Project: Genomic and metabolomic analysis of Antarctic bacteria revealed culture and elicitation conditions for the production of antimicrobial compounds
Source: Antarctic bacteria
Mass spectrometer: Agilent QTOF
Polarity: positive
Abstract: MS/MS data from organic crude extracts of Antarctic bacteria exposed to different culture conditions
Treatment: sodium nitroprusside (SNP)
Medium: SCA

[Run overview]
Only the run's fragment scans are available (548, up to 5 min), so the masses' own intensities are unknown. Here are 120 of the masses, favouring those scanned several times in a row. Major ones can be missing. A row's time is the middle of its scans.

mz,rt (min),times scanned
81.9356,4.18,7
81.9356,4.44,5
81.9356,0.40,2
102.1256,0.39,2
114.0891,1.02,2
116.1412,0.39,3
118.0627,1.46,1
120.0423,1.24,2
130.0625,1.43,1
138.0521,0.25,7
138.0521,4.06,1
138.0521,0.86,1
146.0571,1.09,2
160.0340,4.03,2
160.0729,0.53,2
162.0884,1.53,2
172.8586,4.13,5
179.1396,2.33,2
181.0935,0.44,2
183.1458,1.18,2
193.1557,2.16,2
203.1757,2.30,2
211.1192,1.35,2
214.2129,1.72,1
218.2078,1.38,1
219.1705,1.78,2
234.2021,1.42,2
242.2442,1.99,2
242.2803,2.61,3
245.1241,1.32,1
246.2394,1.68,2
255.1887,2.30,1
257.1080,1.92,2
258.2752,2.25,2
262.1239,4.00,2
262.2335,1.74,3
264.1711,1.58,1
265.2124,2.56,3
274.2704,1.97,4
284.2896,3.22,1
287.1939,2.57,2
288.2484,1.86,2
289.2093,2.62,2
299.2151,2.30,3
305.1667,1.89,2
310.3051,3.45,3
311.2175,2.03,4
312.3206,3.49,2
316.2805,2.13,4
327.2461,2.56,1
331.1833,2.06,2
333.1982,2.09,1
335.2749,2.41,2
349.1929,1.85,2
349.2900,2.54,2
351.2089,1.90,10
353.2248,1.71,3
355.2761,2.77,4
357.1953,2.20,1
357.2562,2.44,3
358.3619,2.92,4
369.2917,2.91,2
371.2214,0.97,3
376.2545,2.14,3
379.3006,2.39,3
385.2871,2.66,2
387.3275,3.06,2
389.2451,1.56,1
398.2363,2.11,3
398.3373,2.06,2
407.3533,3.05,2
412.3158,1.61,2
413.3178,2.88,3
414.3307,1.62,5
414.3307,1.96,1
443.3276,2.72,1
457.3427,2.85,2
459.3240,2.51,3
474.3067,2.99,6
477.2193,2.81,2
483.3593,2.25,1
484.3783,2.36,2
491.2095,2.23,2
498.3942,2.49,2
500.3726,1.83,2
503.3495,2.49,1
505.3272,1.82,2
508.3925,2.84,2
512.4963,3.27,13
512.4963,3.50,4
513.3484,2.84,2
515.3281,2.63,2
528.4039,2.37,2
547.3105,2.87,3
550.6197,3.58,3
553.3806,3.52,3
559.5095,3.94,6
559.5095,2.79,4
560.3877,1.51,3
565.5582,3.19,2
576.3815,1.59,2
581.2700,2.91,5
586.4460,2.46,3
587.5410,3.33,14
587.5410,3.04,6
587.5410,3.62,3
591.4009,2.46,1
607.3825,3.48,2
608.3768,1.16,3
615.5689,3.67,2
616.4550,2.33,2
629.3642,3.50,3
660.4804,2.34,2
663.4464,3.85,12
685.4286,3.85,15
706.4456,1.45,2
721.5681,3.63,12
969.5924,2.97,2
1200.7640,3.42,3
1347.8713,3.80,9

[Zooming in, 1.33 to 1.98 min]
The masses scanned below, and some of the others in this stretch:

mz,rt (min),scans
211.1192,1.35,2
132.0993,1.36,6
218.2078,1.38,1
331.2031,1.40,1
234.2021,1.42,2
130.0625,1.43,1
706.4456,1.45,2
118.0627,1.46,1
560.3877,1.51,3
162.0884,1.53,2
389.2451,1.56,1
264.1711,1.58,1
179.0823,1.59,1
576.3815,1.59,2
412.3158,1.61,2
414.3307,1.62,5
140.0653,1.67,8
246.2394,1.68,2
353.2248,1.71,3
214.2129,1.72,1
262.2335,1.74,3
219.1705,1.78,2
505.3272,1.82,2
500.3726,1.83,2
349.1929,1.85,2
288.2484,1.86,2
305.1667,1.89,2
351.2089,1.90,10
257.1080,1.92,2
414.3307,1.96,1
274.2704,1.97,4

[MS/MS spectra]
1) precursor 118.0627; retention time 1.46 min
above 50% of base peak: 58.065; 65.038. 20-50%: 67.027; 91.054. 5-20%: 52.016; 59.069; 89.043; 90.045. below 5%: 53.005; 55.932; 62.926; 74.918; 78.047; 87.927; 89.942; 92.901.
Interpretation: Tentative composition C8H8N+.

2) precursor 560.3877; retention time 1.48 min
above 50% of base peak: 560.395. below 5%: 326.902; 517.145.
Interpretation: Tentative composition C33H54NO6+. This scan alone may not settle the call.

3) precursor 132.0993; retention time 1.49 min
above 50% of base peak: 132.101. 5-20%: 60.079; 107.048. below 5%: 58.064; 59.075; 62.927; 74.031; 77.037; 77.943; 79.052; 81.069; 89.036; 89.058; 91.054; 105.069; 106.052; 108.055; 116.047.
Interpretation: Small ions: 89.058 C4H9O2+, 58.064 C3H8N+.

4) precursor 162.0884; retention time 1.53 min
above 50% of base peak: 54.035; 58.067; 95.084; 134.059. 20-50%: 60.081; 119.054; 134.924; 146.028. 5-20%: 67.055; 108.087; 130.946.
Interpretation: Small ions: 67.055 C5H7+, 60.081 C3H10N+, 54.035 C3H4N+.

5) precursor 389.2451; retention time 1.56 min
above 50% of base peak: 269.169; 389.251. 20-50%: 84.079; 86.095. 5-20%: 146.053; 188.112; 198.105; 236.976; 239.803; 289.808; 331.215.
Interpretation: Small ions: 86.095 C5H12N+, 84.079 C5H10N+.

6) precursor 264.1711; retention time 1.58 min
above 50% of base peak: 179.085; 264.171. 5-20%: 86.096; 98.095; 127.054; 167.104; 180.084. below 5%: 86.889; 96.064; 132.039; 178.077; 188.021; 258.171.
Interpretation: Tentative composition C19H22N+. This scan alone may not settle the call.
Structure candidates for C19H21N [M+H]+, most likely first:
- demethylmaprotiline, NCCCC12CCC(c3ccccc31)c1ccccc12, p=0.23
- not listed, p=0.77
Peak formulas, by exact mass:
- 264.171: precursor
- 179.085: C14H11+ (loss of C5H11N)
- 127.054: C10H7+ (loss of C9H15N)
- 98.095: C6H12N+ (loss of C13H10)
- 86.096: C5H12N+ (loss of C14H10)

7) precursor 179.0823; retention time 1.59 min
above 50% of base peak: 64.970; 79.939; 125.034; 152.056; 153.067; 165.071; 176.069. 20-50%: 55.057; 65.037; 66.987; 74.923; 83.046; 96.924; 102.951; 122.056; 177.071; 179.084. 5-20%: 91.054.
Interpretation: Tentative composition C9H16KO+. Another ion of the same compound would help confirm this.

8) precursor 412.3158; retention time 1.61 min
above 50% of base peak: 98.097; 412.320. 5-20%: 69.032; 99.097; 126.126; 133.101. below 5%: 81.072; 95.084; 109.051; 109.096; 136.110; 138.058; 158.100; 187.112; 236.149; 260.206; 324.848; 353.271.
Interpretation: Ion formula C27H42NO2+; adduct and structure open.
Peak formulas, by exact mass:
- 412.320: precursor
- 187.112: C13H15O+
- 136.110: C9H14N+
- 133.101: C10H13+
- 126.126: C8H16N+
- 98.097: C6H12N+
- 95.084: C7H11+

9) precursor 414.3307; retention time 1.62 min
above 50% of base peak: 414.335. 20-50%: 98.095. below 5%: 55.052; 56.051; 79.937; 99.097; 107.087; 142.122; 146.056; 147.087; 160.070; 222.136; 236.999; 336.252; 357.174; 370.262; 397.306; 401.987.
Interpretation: Tentative composition C27H44NO2+. This scan alone may not settle the call.
Structure candidates for C27H43NO2 [M+H]+, most likely first:
- CC1CCC2C(C)C3C(CC4C5CC=C6CC(O)CCC6(C)C5CCC43C)ON2C1, p=0.15
- Veralkamine, CC1CCC(C(C)C2(C)C3=CCC4C(CC=C5CC(O)CCC54C)C3CC2O)NC1, p=0.06
- not listed, p=0.79
Peak formulas, by exact mass:
- 414.335: precursor
- 397.306: C27H41O2+ (loss of NH3)
- 142.122: C8H16NO+
- 98.095: C6H12N+
- 56.051: C3H6N+

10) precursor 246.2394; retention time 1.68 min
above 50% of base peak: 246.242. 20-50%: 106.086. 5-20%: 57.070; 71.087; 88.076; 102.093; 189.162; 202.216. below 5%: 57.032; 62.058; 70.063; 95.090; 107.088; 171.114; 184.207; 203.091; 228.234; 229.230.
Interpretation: Tentative composition C14H32NO2+. This scan alone may not settle the call.
Structure candidates for C14H28O2 [M+NH4]+, most likely first:
- Ethyl dodecanoate, CCCCCCCCCCCC(=O)OCC, p=0.21
- methyl 6,10-dimethylundecanoate, COC(=O)CCCCC(C)CCCC(C)C, p=0.03
- Hexyl octanoate, CCCCCCCC(=O)OCCCCCC, p=0.03
- not listed, p=0.73
Peak formulas, by exact mass:
- 246.242: precursor
- 228.234: C14H30NO+ (loss of H2O)
- 202.216: C12H28NO+ (loss of C2H4O)
- 184.207: C12H26N+ (loss of C2H6O2)
- 106.086: C4H12NO2+ (loss of C10H20)
- 88.076: C4H10NO+ (loss of C10H22O)
- 71.087: C5H11+ (loss of C9H21NO2)
- 70.063: C4H8N+
- 62.058: C2H8NO+ (loss of C12H24O)
- 57.070: C4H9+ (loss of C10H23NO2)
- 57.032: C3H5O+

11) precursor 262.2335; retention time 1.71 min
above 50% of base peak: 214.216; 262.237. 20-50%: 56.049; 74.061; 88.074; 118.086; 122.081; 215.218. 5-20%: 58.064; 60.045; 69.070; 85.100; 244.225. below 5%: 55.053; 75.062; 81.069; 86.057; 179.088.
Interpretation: Mass differences fit H2O to 244.225. Small ions: 60.045 C2H6NO+, 58.064 C3H8N+, 56.049 C3H6N+.

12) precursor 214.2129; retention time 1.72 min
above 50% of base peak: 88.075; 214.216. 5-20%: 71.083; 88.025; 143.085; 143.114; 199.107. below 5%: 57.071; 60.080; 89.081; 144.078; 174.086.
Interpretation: Unknown.

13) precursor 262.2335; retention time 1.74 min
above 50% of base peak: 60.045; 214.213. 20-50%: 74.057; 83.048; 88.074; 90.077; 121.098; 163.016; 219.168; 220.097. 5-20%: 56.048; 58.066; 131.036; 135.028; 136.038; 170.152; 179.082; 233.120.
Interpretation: Small ions: 88.074 C4H10NO+, 60.045 C2H6NO+, 58.066 C3H8N+, 56.048 C3H6N+.

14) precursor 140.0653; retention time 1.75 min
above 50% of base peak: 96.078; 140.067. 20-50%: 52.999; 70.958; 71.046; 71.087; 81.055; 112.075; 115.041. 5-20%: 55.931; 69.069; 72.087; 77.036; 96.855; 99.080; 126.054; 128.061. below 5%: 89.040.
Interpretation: Small ions: 69.069 C5H9+.

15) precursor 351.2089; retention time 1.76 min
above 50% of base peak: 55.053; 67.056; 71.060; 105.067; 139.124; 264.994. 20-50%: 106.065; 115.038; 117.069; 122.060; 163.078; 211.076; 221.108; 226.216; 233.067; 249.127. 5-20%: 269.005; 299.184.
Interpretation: Small ions: 106.065 C7H8N+, 71.060 C3H7N2+, 55.053 C4H7+.

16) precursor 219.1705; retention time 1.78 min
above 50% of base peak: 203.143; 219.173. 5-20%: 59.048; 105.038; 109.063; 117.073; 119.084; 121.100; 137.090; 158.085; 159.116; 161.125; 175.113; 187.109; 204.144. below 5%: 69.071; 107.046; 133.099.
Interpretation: Small ions: 69.071 C5H9+, 59.048 C3H7O+.

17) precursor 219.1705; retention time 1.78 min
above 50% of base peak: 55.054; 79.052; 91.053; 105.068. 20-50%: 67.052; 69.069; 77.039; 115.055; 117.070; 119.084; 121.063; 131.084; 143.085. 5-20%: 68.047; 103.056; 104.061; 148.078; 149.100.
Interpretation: Small ions: 69.069 C5H9+, 55.054 C4H7+.

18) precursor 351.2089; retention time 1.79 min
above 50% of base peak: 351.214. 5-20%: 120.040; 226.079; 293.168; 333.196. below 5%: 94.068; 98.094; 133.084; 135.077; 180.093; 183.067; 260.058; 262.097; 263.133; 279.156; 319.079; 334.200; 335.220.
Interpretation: Mass differences fit H2O to 333.196.

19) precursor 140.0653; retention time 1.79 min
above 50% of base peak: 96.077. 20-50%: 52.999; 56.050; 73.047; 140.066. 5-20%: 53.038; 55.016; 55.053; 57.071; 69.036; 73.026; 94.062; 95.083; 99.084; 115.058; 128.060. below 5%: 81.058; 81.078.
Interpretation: Mass differences fit CO2 to 96.077.

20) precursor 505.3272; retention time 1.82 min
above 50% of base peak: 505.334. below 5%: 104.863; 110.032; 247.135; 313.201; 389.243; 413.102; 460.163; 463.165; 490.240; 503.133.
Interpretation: Tentative composition C24H50NaO9+. Another ion of the same compound would help confirm this.

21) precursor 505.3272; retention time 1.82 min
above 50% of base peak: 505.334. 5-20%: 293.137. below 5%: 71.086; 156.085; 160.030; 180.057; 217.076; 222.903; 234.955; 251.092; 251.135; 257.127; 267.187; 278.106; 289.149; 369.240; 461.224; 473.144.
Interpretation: Tentative composition C24H50NaO9+. Another ion of the same compound would help confirm this.

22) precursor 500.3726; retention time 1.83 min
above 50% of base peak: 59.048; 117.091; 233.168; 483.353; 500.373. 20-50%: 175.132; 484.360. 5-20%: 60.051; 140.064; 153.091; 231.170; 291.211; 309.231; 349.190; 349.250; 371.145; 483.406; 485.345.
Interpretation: Likely PPG (8), CC(O)COC(C)COC(C)COC(C)COC(C)COC(C)COC(C)COC(C)CO or a close isomer (C24H50O9, [M+NH4]+). Likely class: Organooxygen compounds. This scan alone may not settle the call.
Structure candidates for C24H50O9 [M+NH4]+, most likely first:
- PPG (8), CC(O)COC(C)COC(C)COC(C)COC(C)COC(C)COC(C)COC(C)CO, p=0.41
- CC(O)COC(C)COC(C)COC(C)COCC(C)OCC(C)OCC(C)OCC(C)O, p=0.07
- OCCCOCCCOCCCOCCCOCCCOCCCOCCCOCCCO, p=0.03
- not listed, p=0.49
Peak formulas, by exact mass:
- 500.373: precursor
- 483.353: C24H51O9+ (loss of NH3)
- 175.132: C9H19O3+
- 153.091: C9H13O2+
- 117.091: C6H13O2+
- 59.048: C3H7O+

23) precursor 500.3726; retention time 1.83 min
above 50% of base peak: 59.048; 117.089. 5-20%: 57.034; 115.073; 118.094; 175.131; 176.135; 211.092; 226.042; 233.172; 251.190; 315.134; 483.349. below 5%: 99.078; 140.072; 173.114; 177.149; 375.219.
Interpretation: Likely PPG (8), CC(O)COC(C)COC(C)COC(C)COC(C)COC(C)COC(C)COC(C)CO or a close isomer (C24H50O9, [M+NH4]+). Likely class: Organooxygen compounds. This scan alone may not settle the call.
Structure candidates for C24H50O9 [M+NH4]+, most likely first:
- PPG (8), CC(O)COC(C)COC(C)COC(C)COC(C)COC(C)COC(C)COC(C)CO, p=0.37
- CC(O)COC(C)COC(C)COC(C)COCC(C)OCC(C)OCC(C)OCC(C)O, p=0.06
- OCCCOCCCOCCCOCCCOCCCOCCCOCCCOCCCO, p=0.03
- not listed, p=0.54
Peak formulas, by exact mass:
- 483.349: C24H51O9+ (loss of NH3)
- 233.172: C12H25O4+
- 175.131: C9H19O3+
- 59.048: C3H7O+
- 57.034: C3H5O+

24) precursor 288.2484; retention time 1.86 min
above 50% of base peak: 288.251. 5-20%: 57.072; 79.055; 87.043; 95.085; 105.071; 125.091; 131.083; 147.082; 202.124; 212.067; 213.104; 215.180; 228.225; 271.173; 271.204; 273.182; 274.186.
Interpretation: Small ions: 87.043 C4H7O2+, 79.055 C6H7+.

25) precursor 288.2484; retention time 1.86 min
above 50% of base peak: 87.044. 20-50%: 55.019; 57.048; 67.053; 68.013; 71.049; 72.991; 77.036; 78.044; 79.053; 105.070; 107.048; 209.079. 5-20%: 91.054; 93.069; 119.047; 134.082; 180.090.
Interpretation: Small ions: 87.044 C4H7O2+, 72.991 C2HO3+, 68.013 C3H2NO+, 55.019 C3H3O+.

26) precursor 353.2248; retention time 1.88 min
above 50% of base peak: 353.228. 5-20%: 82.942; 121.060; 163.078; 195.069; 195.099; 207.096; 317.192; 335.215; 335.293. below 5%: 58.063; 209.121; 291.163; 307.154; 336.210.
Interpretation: Tentative composition C18H34NaO5+. This scan alone may not settle the call.

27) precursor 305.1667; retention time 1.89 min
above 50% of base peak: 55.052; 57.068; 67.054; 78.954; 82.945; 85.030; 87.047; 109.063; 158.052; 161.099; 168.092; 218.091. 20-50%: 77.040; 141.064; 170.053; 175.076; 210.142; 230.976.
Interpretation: Small ions: 67.054 C5H7+, 57.068 C4H9+.

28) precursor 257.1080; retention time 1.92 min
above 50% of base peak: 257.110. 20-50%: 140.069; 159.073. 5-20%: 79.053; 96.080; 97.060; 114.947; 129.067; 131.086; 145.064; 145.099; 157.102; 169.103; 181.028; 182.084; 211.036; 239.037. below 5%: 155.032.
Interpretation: No confident match or formula.

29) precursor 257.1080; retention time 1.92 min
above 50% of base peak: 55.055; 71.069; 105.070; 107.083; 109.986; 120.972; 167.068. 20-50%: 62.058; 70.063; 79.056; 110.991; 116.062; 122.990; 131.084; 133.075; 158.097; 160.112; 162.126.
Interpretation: Small ions: 55.055 C4H7+.

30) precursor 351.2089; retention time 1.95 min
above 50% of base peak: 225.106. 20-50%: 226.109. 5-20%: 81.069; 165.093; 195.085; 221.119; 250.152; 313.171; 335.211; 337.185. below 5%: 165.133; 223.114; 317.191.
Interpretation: Ranked ion formulas (unconfirmed): C19H31N2O2S+ 0.23.

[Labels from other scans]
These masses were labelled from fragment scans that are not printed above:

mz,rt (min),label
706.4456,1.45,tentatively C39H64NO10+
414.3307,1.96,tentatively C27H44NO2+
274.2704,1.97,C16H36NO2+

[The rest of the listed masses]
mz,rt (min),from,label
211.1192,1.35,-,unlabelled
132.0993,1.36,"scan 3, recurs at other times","unlabelled (perhaps background, or a peak's tail)"
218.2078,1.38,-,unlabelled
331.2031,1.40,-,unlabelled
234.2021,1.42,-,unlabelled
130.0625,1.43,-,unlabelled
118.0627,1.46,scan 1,tentatively C8H8N+
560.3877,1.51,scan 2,tentatively C33H54NO6+
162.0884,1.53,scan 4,unlabelled
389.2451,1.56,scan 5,unlabelled
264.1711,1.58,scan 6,tentatively C19H22N+
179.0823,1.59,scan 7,tentatively C9H16KO+
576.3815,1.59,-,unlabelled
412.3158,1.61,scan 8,C27H42NO2+
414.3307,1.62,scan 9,tentatively C27H44NO2+
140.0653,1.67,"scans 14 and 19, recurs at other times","unlabelled (perhaps background, or a peak's tail)"
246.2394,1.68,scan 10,tentatively C14H32NO2+
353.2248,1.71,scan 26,tentatively C18H34NaO5+
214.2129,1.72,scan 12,unlabelled
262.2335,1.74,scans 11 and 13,unlabelled
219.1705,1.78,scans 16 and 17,unlabelled
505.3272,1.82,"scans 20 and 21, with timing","probably [M+Na]+ of the molecule that gives 500.3726 (likely PPG (8) or an isomer), usually a lab contaminant"
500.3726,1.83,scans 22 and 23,"likely PPG (8) or an isomer, C24H50O9 [M+NH4]+, usually a lab contaminant"
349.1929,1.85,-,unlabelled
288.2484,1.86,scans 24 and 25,unlabelled
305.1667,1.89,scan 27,unlabelled
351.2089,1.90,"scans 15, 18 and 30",unlabelled
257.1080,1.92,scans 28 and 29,unlabelled

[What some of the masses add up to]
- At 1.83 min, 2 masses probably come from one molecule, likely PPG (8) or an isomer (C24H50O9), usually a lab contaminant: 500.3726 [M+NH4]+ and 505.3272 [M+Na]+.